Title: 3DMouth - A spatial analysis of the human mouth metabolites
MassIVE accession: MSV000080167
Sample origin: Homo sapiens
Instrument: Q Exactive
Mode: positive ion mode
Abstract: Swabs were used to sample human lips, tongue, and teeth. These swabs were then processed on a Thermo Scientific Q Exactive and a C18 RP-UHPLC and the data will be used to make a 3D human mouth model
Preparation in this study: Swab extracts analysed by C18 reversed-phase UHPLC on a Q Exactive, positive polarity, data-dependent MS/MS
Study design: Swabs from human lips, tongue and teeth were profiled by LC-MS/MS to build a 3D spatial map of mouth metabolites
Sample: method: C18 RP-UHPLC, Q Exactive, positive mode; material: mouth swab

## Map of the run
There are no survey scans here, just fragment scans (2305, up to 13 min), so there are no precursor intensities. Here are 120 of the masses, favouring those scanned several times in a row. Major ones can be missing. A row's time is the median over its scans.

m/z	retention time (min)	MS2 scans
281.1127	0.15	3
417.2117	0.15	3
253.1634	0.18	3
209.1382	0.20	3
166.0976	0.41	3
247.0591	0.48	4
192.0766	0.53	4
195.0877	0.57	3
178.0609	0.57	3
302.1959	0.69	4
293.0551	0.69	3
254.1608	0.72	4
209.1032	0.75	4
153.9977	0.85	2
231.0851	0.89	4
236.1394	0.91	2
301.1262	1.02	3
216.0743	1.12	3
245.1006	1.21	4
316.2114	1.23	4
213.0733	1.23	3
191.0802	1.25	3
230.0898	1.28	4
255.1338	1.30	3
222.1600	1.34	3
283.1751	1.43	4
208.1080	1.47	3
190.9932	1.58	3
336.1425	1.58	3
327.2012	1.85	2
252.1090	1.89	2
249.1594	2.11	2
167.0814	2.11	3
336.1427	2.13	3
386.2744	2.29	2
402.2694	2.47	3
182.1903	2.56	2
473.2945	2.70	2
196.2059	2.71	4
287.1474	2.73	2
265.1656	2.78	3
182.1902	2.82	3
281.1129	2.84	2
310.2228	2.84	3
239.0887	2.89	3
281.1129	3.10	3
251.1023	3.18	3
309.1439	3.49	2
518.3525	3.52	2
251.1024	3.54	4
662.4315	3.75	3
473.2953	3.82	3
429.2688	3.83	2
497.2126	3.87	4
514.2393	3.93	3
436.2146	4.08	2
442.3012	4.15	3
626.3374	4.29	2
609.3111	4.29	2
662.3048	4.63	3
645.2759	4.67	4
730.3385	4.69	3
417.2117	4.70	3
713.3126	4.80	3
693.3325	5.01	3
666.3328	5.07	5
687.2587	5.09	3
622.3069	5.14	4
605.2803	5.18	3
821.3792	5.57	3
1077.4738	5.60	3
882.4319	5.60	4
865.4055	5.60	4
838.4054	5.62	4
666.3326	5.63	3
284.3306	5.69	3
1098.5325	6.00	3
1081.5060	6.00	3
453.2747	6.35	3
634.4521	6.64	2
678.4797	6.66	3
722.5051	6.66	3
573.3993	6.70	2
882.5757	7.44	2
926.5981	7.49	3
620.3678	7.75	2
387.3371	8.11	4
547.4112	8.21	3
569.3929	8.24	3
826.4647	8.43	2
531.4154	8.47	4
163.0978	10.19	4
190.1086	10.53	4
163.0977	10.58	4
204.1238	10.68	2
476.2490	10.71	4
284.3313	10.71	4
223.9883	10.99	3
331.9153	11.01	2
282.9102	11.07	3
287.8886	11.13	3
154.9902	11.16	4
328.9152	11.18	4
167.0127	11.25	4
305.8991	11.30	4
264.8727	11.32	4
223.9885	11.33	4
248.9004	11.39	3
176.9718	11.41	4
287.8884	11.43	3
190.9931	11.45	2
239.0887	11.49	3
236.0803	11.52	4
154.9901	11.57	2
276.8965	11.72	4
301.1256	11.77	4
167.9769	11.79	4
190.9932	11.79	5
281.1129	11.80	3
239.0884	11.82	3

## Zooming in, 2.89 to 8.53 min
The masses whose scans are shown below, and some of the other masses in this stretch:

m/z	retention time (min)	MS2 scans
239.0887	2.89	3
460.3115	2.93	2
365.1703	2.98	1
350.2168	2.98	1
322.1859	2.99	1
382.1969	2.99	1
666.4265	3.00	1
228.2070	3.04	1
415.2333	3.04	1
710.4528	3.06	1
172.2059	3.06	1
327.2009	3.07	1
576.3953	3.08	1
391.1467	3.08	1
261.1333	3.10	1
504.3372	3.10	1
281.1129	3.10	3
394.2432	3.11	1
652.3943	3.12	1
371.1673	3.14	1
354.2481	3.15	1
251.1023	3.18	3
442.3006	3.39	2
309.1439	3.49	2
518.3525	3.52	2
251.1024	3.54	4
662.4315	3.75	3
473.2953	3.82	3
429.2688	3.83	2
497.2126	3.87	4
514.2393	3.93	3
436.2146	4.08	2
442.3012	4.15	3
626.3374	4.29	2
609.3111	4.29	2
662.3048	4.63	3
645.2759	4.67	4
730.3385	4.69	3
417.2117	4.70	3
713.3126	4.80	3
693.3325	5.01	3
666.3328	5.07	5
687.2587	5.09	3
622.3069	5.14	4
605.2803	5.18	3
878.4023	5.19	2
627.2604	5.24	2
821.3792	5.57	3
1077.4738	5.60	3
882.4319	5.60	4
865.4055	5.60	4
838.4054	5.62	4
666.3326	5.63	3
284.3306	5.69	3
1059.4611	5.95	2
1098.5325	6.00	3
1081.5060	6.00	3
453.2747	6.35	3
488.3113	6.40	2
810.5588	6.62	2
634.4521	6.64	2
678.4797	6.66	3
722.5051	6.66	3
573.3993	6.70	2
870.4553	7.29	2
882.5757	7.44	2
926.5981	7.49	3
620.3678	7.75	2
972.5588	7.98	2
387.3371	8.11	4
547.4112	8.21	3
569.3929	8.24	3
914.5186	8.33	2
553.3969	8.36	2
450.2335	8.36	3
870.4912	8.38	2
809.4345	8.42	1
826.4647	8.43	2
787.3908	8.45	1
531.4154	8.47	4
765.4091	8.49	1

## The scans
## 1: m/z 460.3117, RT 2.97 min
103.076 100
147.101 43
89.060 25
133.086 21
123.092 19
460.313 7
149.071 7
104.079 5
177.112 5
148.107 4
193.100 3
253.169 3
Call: Tentatively COCCOCCOCCOCCOCCOCCOCCOCCOCCOC (C20H42O10, [M+NH4]+). Confidence 0.66. Likely class: Organooxygen compounds.
Structure candidates for C20H42O10 [M+NH4]+, most likely first:
- COCCOCCOCCOCCOCCOCCOCCOCCOCCOC, p=0.66
- other, p=0.34
Assigned peaks:
- 460.313 C20H46NO10+ precursor
- 177.112 C8H17O4+
- 147.101 C7H15O3+
- 103.076 C5H11O2+
- 89.060 C4H9O2+

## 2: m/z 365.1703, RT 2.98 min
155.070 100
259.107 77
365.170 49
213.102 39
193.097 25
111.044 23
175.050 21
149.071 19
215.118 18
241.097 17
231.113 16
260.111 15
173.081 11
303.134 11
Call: Ion C18H25N2O6+, likely [M+H]+ of C18H24N2O6; structure open. Confidence 0.89.
Assigned peaks:
- 365.170 C18H25N2O6+ precursor
- 303.134 C16H19N2O4+ (loss of C2H6O2)
- 259.107 C14H15N2O3+ (loss of C4H10O3)
- 231.113 C13H15N2O2+ (loss of C5H10O4)
- 215.118 C13H15N2O+ (loss of C5H10O5)
- 213.102 C13H13N2O+ (loss of C5H12O5)
- 193.097 C10H13N2O2+ (loss of C8H12O4)
- 175.050 C9H7N2O2+ (loss of C9H18O4)
- 173.081 C8H13O4+ (loss of C10H12N2O2)
- 149.071 C8H9N2O+
- 111.044 C6H7O2+

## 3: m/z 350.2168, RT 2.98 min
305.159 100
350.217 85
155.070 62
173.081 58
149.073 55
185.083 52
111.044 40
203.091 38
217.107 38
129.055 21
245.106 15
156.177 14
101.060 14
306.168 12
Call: Ranked ion formulas (unconfirmed): C16H32NO7+, score 0.53. Under C16H32NO7+: fragment formulas: 305.159 C14H25O7+, 217.107 C10H17O5+, 203.091 C9H15O5+, 173.081 C8H13O4+, 129.055 C6H9O3+, 111.044 C6H7O2+, 101.060 C5H9O2+. Neutral losses: C2H7N to 305.159.

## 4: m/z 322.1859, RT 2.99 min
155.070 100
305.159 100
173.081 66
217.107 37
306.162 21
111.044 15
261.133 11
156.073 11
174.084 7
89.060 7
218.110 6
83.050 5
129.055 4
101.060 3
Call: Tentatively 1,4,7,10,13-pentaoxacyclononadecane-14,19-dione, O=C1CCCCC(=O)OCCOCCOCCOCCO1 (C14H24O7, [M+NH4]+). Confidence 0.52.
Structure candidates for C14H24O7 [M+NH4]+, most likely first:
- 1,4,7,10,13-pentaoxacyclononadecane-14,19-dione, O=C1CCCCC(=O)OCCOCCOCCOCCO1, p=0.52
- other, p=0.48
Assigned peaks:
- 305.159 C14H25O7+ (loss of NH3)
- 261.133 C12H21O6+ (loss of C2H7NO)
- 217.107 C10H17O5+ (loss of C4H11NO2)
- 173.081 C8H13O4+ (loss of C6H15NO3)
- 129.055 C6H9O3+ (loss of C8H19NO4)
- 111.044 C6H7O2+
- 89.060 C4H9O2+
- 83.050 C5H7O+

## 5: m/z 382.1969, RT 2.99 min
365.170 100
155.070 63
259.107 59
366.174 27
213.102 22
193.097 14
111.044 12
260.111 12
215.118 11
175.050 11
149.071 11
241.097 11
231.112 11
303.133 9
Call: Comes out with scan 2, and the two masses fit one molecule, C18H24N2O6, as [M+H]+ there and [M+NH4]+ here. The ion is then C18H28N3O6+.
Assigned peaks:
- 365.170 C18H25N2O6+ (loss of NH3)
- 303.133 C16H19N2O4+
- 231.112 C13H15N2O2+ (loss of C5H13NO4)
- 215.118 C13H15N2O+ (loss of C5H13NO5)
- 193.097 C10H13N2O2+ (loss of C8H15NO4)
- 175.050 C9H7N2O2+
- 149.071 C8H9N2O+
- 111.044 C6H7O2+

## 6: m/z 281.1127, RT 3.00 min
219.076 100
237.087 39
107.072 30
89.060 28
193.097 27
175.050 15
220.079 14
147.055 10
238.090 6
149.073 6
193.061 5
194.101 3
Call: Tentative composition C13H17N2O5+. This scan alone may not settle the call. Confidence 0.87.
Structure candidates, most likely first:
- Cc1ccc(NC(=O)OCCO)cc1NC(=O)OCCO as [M+H-H2O]+, p=0.27
- C=COC(=O)Nc1cc(NC(=O)OCCO)ccc1C as [M+H]+ (in silico), p=0.03
- other, p=0.70
Assigned peaks:
- 237.087 C11H13N2O4+ (loss of C2H4O)
- 219.076 C11H11N2O3+ (loss of C2H6O2)
- 193.097 C10H13N2O2+ (loss of C3H4O3)
- 193.061 C9H9N2O3+ (loss of C4H8O2)
- 175.050 C9H7N2O2+ (loss of C4H10O3)
- 149.073 C8H9N2O+ (loss of C5H8O4)
- 147.055 C8H7N2O+ (loss of C5H10O4)
- 107.072 C4H11O3+ (loss of C9H6N2O2)
- 89.060 C4H9O2+ (loss of C9H8N2O3)

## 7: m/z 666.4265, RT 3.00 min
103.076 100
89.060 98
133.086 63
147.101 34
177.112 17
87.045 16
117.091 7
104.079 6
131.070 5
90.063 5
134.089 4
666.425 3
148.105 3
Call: [M+NH4]+ of C29H60O15, probably COCCOCCOCCOCCOCCOCCOCCOCCOCCOCCOCCOCCOCCOCCO. Confidence 0.72.
Structure candidates for C29H60O15 [M+NH4]+, most likely first:
- COCCOCCOCCOCCOCCOCCOCCOCCOCCOCCOCCOCCOCCOCCO, p=0.72
- other, p=0.28
Assigned peaks:
- 666.425 C29H64NO15+ precursor
- 177.112 C8H17O4+
- 147.101 C7H15O3+
- 131.070 C6H11O3+
- 117.091 C6H13O2+
- 103.076 C5H11O2+
- 89.060 C4H9O2+
- 87.045 C4H7O2+

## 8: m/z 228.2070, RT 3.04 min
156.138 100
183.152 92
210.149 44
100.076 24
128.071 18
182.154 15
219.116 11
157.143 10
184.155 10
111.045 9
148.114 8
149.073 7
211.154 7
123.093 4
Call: Tentative composition C12H26N3O+.

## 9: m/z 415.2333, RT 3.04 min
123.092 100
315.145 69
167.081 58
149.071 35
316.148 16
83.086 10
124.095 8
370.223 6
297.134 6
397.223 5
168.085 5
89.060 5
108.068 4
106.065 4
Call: Tentative composition C22H31N4O4+. Confidence 0.78.
Assigned peaks:
- 397.223 C22H29N4O3+ (loss of H2O)
- 315.145 C16H19N4O3+ (loss of C6H12O)
- 297.134 C16H17N4O2+ (loss of C6H14O2)
- 167.081 C8H11N2O2+
- 149.071 C8H9N2O+
- 123.092 C7H11N2+
- 83.086 C6H11+

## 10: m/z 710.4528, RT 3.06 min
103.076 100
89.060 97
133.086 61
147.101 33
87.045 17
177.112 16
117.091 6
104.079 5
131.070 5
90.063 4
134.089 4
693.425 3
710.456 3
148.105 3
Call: Tentatively COCCOCCOCCOCCOCCOCCOCCOCCOCCOCCOCCOCCOCCOCCOCCO (C31H64O16, [M+NH4]+). Confidence 0.62. Likely class: Organooxygen compounds.
Structure candidates for C31H64O16 [M+NH4]+, most likely first:
- COCCOCCOCCOCCOCCOCCOCCOCCOCCOCCOCCOCCOCCOCCOCCO, p=0.62
- other, p=0.38
Assigned peaks:
- 710.456 C31H68NO16+ precursor
- 177.112 C8H17O4+
- 147.101 C7H15O3+
- 131.070 C6H11O3+
- 117.091 C6H13O2+
- 103.076 C5H11O2+
- 89.060 C4H9O2+
- 87.045 C4H7O2+

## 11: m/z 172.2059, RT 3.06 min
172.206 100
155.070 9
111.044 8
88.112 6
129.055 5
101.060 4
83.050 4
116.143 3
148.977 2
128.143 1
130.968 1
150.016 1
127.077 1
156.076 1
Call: Tentative composition C11H26N+. The call may need more than this one scan.

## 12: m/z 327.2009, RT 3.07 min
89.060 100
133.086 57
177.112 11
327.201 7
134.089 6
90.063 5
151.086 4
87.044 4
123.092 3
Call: heptaethylene glycol, OCCOCCOCCOCCOCCOCCOCCO or a close isomer (C14H30O8, [M+H]+). Confidence 0.97. Likely class: Organooxygen compounds.
Structure candidates for C14H30O8 [M+H]+, most likely first:
- heptaethylene glycol, OCCOCCOCCOCCOCCOCCOCCO, p=0.47
- other, p=0.53
Assigned peaks:
- 327.201 C14H31O8+ precursor
- 177.112 C8H17O4+ (loss of C6H14O4)
- 89.060 C4H9O2+

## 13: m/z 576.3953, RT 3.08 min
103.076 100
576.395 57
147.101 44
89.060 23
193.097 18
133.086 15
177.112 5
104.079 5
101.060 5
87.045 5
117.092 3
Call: Ion C26H58NO12+, likely [M+NH4]+ of C26H54O12; structure open. Confidence 0.76. Likely class: Organooxygen compounds.
Structure candidates for C26H54O12 [M+NH4]+, most likely first:
- COCCOCCOCCOCCOCCOCCOCCOCCOCCOCCOCCOC(C)C, p=0.47
- CCCOCCOCCOCCOCCOCCOCCOCCOCCOCCOCCOCCOC, p=0.10
- CCOCCOCCOCCOCCOCCOCCOCCOCCOCCOCCOCCOCC, p=0.03
- other, p=0.40
Assigned peaks:
- 576.395 C26H58NO12+ precursor
- 177.112 C8H17O4+
- 147.101 C7H15O3+
- 103.076 C5H11O2+
- 101.060 C5H9O2+
- 89.060 C4H9O2+
- 87.045 C4H7O2+

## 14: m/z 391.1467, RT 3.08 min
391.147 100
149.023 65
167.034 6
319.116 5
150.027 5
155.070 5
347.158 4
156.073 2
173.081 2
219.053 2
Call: Ranked ion formulas (unconfirmed): C14H23N4O9+, score 0.08.

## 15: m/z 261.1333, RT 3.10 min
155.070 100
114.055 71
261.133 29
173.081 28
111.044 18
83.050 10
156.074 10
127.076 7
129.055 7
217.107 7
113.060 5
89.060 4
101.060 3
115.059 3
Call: Tentatively 1,4,7,10-tetraoxacyclohexadecane-11,16-dione, O=C1CCCCC(=O)OCCOCCOCCO1 (C12H20O6, [M+H]+). Confidence 0.54.
Structure candidates for C12H20O6 [M+H]+, most likely first:
- 1,4,7,10-tetraoxacyclohexadecane-11,16-dione, O=C1CCCCC(=O)OCCOCCOCCO1, p=0.54
- other, p=0.46
Assigned peaks:
- 261.133 C12H21O6+ precursor
- 217.107 C10H17O5+ (loss of C2H4O)
- 173.081 C8H13O4+ (loss of C4H8O2)
- 129.055 C6H9O3+ (loss of C6H12O3)
- 127.076 C7H11O2+ (loss of C5H10O4)
- 113.060 C6H9O2+ (loss of C6H12O4)
- 111.044 C6H7O2+ (loss of C6H14O4)
- 89.060 C4H9O2+ (loss of C8H12O4)
- 83.050 C5H7O+ (loss of C7H14O5)

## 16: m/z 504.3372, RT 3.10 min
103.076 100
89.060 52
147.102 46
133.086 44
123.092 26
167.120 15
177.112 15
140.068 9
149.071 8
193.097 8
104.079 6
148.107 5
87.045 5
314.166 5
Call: Ion C22H50NO11+, likely [M+NH4]+ of C22H46O11; structure open. Confidence 0.97.
Structure candidates for C22H46O11 [M+NH4]+, most likely first:
- COCCOCCOCCOCCOCCOCCOCCOCCOCCOCCOC, p=0.27
- other, p=0.73
Assigned peaks:
- 177.112 C8H17O4+
- 147.102 C7H15O3+
- 103.076 C5H11O2+
- 89.060 C4H9O2+
- 87.045 C4H7O2+

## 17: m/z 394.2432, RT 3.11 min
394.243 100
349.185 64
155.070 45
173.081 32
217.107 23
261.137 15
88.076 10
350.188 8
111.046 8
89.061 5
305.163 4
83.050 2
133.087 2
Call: Tentative composition C18H36NO8+. This scan alone may not settle the call. Confidence 0.79.
Assigned peaks:
- 394.243 C18H36NO8+ precursor
- 349.185 C16H29O8+ (loss of C2H7N)
- 217.107 C10H17O5+ (loss of C8H19NO3)
- 173.081 C8H13O4+
- 111.046 C6H7O2+
- 89.061 C4H9O2+
- 88.076 C4H10NO+

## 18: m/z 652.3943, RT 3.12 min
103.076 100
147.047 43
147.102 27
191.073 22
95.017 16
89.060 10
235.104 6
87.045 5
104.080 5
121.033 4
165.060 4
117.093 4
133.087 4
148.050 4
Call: Tentative composition C28H62NO13S+. Confidence 0.53.
Assigned peaks:
- 191.073 C8H15O3S+
- 165.060 C6H13O3S+
- 147.102 C7H15O3+
- 147.047 C6H11O2S+
- 121.033 C4H9O2S+
- 117.093 C6H13O2+
- 103.076 C5H11O2+
- 95.017 C2H7O2S+
- 89.060 C4H9O2+
- 87.045 C4H7O2+

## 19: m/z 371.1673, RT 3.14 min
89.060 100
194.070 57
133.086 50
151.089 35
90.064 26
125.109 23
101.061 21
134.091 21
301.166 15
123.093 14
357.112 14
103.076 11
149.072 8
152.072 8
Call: Appears at about the same time as scan 12, and together they fit one molecule, C14H30O8, as [M+H]+ there and [M+2Na-H]+ here. Going by this scan only: Ion C16H28NaO8+, likely [M+Na]+ of C16H28O8; structure open. This ion alone may not settle the call. Confidence 0.84.
Assigned peaks:
- 301.166 C15H25O6+ (loss of CH3NaO2)
- 103.076 C5H11O2+
- 101.061 C5H9O2+
- 89.060 C4H9O2+

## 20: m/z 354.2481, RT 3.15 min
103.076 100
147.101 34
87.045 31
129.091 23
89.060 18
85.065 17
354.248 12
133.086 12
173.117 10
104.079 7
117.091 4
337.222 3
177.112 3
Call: Ion C16H36NO7+, likely [M+NH4]+ of C16H32O7; structure open. Confidence 0.88.
Assigned peaks:
- 354.248 C16H36NO7+ precursor
- 173.117 C9H17O3+
- 147.101 C7H15O3+
- 129.091 C7H13O2+
- 117.091 C6H13O2+
- 103.076 C5H11O2+
- 89.060 C4H9O2+
- 87.045 C4H7O2+
- 85.065 C5H9O+

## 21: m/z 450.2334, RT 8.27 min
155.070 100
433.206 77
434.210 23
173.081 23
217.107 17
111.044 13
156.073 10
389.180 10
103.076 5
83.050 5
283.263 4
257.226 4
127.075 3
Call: [M+NH4]+ of C20H32O10, probably 1,4,7,14,17,20-hexaoxacyclohexacosane-8,13,21,26-tetrone, O=C1CCCCC(=O)OCCOCCOC(=O)CCCCC(=O)OCCOCCO1. Confidence 0.74.
Structure candidates for C20H32O10 [M+NH4]+, most likely first:
- 1,4,7,14,17,20-hexaoxacyclohexacosane-8,13,21,26-tetrone, O=C1CCCCC(=O)OCCOCCOC(=O)CCCCC(=O)OCCOCCO1, p=0.74
- other, p=0.26
Assigned peaks:
- 433.206 C20H33O10+ (loss of NH3)
- 389.180 C18H29O9+ (loss of C2H7NO)
- 217.107 C10H17O5+
- 173.081 C8H13O4+
- 111.044 C6H7O2+
- 103.076 C5H11O2+
- 83.050 C5H7O+

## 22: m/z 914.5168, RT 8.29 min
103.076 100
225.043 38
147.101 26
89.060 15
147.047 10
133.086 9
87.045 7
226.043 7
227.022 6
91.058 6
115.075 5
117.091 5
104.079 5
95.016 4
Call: By mass alone: 89.060 C4H9O2+, 87.045 C4H7O2+.

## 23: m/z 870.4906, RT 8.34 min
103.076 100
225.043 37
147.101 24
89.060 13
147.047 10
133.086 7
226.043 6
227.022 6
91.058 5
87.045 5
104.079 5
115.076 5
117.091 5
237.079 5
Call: By mass alone: 89.060 C4H9O2+, 87.045 C4H7O2+.

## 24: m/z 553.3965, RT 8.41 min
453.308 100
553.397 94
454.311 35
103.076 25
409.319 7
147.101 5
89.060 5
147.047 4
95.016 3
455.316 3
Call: Ion C32H54N2NaO4+, likely [M+Na]+ of C32H54N2O4; structure open. This ion alone may not settle the call. Confidence 0.84.
Assigned peaks:
- 553.397 C32H54N2NaO4+ precursor
- 453.308 C26H42N2NaO3+ (loss of C6H12O)
- 147.101 C7H15O3+
- 103.076 C5H11O2+

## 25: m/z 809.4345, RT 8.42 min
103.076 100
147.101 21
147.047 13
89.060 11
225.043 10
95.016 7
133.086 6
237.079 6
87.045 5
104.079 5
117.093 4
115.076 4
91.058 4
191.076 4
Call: By mass alone: 89.060 C4H9O2+, 87.045 C4H7O2+.

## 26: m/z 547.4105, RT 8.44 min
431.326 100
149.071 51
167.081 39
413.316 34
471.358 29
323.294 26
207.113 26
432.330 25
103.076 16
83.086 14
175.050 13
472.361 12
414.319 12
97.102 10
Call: Tentative composition C32H55N2O5+. Confidence 0.85.
Assigned peaks:
- 471.358 C29H47N2O3+ (loss of C3H8O2)
- 431.326 C26H43N2O3+ (loss of C6H12O2)
- 413.316 C26H41N2O2+ (loss of C6H14O3)
- 323.294 C21H39O2+
- 207.113 C11H15N2O2+
- 175.050 C9H7N2O2+
- 167.081 C8H11N2O2+
- 149.071 C8H9N2O+
- 103.076 C5H11O2+
- 97.102 C7H13+
- 83.086 C6H11+

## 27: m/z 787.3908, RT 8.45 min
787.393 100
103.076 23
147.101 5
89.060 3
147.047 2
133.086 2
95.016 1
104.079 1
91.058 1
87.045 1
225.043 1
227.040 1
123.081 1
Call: By mass alone: 89.060 C4H9O2+, 87.045 C4H7O2+.

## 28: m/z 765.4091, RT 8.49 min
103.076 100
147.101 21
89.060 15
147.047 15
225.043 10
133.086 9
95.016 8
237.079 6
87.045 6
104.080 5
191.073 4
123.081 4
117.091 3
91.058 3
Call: By mass alone: 89.060 C4H9O2+, 87.045 C4H7O2+.

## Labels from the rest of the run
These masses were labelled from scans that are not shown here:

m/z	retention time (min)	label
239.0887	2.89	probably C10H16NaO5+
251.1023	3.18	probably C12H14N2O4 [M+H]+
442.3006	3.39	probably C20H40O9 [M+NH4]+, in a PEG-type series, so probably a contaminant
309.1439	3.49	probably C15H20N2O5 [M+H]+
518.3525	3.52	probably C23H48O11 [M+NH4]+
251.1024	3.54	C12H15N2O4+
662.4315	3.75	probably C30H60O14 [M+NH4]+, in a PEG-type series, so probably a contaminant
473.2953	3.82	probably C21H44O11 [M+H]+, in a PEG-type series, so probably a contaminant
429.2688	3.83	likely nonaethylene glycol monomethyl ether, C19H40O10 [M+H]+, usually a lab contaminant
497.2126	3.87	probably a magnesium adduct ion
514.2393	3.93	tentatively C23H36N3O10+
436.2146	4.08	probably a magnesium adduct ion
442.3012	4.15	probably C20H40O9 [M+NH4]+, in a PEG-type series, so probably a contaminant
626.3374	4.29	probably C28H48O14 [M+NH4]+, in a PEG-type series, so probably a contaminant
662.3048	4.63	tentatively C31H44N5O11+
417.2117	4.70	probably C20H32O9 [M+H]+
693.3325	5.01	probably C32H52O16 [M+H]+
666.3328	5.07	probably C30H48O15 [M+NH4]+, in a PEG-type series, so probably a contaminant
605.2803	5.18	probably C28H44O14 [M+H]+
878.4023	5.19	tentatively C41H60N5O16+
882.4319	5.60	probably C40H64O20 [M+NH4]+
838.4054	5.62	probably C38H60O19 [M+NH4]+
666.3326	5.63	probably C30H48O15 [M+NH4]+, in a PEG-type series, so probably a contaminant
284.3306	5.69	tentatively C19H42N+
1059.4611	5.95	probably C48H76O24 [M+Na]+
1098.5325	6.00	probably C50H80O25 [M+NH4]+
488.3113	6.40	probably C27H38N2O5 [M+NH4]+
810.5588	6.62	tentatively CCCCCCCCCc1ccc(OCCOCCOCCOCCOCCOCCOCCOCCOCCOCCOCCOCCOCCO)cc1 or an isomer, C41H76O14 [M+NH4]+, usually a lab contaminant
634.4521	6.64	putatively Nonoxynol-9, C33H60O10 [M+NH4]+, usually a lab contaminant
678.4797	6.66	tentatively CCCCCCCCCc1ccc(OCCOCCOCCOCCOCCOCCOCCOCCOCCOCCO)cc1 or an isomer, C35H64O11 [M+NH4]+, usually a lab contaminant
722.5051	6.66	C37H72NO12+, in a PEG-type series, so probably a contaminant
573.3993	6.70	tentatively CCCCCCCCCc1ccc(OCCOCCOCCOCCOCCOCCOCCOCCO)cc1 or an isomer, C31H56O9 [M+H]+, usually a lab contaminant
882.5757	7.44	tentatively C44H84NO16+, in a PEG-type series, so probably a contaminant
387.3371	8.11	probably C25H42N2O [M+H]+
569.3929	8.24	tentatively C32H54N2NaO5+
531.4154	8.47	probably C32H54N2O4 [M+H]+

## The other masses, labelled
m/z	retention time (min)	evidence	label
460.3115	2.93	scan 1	tentatively COCCOCCOCCOCCOCCOCCOCCOCCOCCOC, C20H42O10 [M+NH4]+, usually a lab contaminant
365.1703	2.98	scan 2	probably C18H24N2O6 [M+H]+
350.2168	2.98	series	likely a PEG-type polymer or detergent, one of a series 44.026 Da apart in neutral mass
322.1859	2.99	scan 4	tentatively 1,4,7,10,13-pentaoxacyclononadecane-14,19-dione, C14H24O7 [M+NH4]+, usually a lab contaminant
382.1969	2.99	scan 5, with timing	probably [M+NH4]+ of the molecule that gives 365.1703 (C18H24N2O6)
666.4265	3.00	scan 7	likely COCCOCCOCCOCCOCCOCCOCCOCCOCCOCCOCCOCCOCCOCCO, C29H60O15 [M+NH4]+, usually a lab contaminant
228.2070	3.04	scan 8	tentatively C12H26N3O+
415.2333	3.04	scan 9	tentatively C22H31N4O4+
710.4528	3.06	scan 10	tentatively COCCOCCOCCOCCOCCOCCOCCOCCOCCOCCOCCOCCOCCOCCOCCO, C31H64O16 [M+NH4]+, usually a lab contaminant
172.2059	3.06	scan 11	tentatively C11H26N+
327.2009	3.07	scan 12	heptaethylene glycol or an isomer, C14H30O8 [M+H]+, usually a lab contaminant
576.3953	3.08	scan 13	probably C26H54O12 [M+NH4]+
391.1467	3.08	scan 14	not assigned
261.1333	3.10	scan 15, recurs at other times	tentatively 1,4,7,10-tetraoxacyclohexadecane-11,16-dione, C12H20O6 [M+H]+, usually a lab contaminant (perhaps background, or a peak's tail)
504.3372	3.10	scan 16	probably C22H46O11 [M+NH4]+
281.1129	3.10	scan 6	tentatively C13H17N2O5+
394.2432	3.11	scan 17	tentatively C18H36NO8+, in a PEG-type series, so probably a contaminant
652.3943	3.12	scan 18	tentatively C28H62NO13S+
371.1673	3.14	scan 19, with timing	probably C16H28O8 [M+Na]+, though it may just be [M+2Na-H]+ of the molecule that gives 327.2009 (heptaethylene glycol or an isomer), usually a lab contaminant
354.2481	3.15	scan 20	probably C16H32O7 [M+NH4]+, in a PEG-type series, so probably a contaminant
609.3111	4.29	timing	probably [M+H]+ of the molecule that gives 626.3374 (C28H48O14), in a PEG-type series, so probably a contaminant
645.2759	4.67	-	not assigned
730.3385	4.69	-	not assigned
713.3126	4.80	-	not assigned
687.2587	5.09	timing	probably [M+K]+ of the molecule that gives 666.3328 (C30H48O15), in a PEG-type series, so probably a contaminant
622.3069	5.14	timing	probably [M+NH4]+ of the molecule that gives 605.2803 (C28H44O14)
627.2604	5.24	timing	probably [M+Na]+ of the molecule that gives 605.2803 (C28H44O14)
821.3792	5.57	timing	probably [M+H]+ of the molecule that gives 838.4054 (C38H60O19)
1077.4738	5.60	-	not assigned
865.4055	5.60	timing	probably [M+H]+ of the molecule that gives 882.4319 (C40H64O20)
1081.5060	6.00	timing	probably [M+H]+ of the molecule that gives 1098.5325 (C50H80O25)
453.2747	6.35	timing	probably [M+H-H2O]+ of the molecule that gives 488.3113 (C27H38N2O5)
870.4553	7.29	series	likely a PEG-type polymer or detergent, one of a series 44.026 Da apart in neutral mass
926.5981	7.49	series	likely a PEG-type polymer or detergent, one of a series 44.026 Da apart in neutral mass
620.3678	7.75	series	likely a PEG-type polymer or detergent, one of a series 44.026 Da apart in neutral mass
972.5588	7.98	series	likely a PEG-type polymer or detergent, one of a series 44.026 Da apart in neutral mass
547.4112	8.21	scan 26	tentatively C32H55N2O5+
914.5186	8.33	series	likely a PEG-type polymer or detergent, one of a series 44.026 Da apart in neutral mass
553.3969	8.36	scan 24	probably C32H54N2O4 [M+Na]+
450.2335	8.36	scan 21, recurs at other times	likely 1,4,7,14,17,20-hexaoxacyclohexacosane-8,13,21,26-tetrone, C20H32O10 [M+NH4]+, usually a lab contaminant (perhaps background, or a peak's tail)
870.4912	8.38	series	likely a PEG-type polymer or detergent, one of a series 44.026 Da apart in neutral mass
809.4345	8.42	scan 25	not assigned
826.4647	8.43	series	likely a PEG-type polymer or detergent, one of a series 44.026 Da apart in neutral mass
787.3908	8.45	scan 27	not assigned
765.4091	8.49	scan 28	not assigned

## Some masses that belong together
- At 2.98 min, 2 masses probably come from one molecule, C18H24N2O6: 365.1703 [M+H]+ and 382.1969 [M+NH4]+.
- At 4.29 min, 2 masses probably come from one molecule, C28H48O14, in a PEG-type series, so probably a contaminant: 626.3374 [M+NH4]+ and 609.3111 [M+H]+.
- At 5.07 min, 2 masses probably come from one molecule, C30H48O15, in a PEG-type series, so probably a contaminant: 666.3328 [M+NH4]+ and 687.2587 [M+K]+.
- At 5.18 min, 3 masses probably come from one molecule, C28H44O14: 605.2803 [M+H]+, 627.2604 [M+Na]+ and 622.3069 [M+NH4]+.
- At 5.60 min, 2 masses probably come from one molecule, C40H64O20: 882.4319 [M+NH4]+ and 865.4055 [M+H]+.
- At 5.62 min, 2 masses probably come from one molecule, C38H60O19: 838.4054 [M+NH4]+ and 821.3792 [M+H]+.
- At 6.00 min, 2 masses probably come from one molecule, C50H80O25: 1098.5325 [M+NH4]+ and 1081.5060 [M+H]+.
- At 6.40 min, 2 masses probably come from one molecule, C27H38N2O5: 488.3113 [M+NH4]+ and 453.2747 [M+H-H2O]+.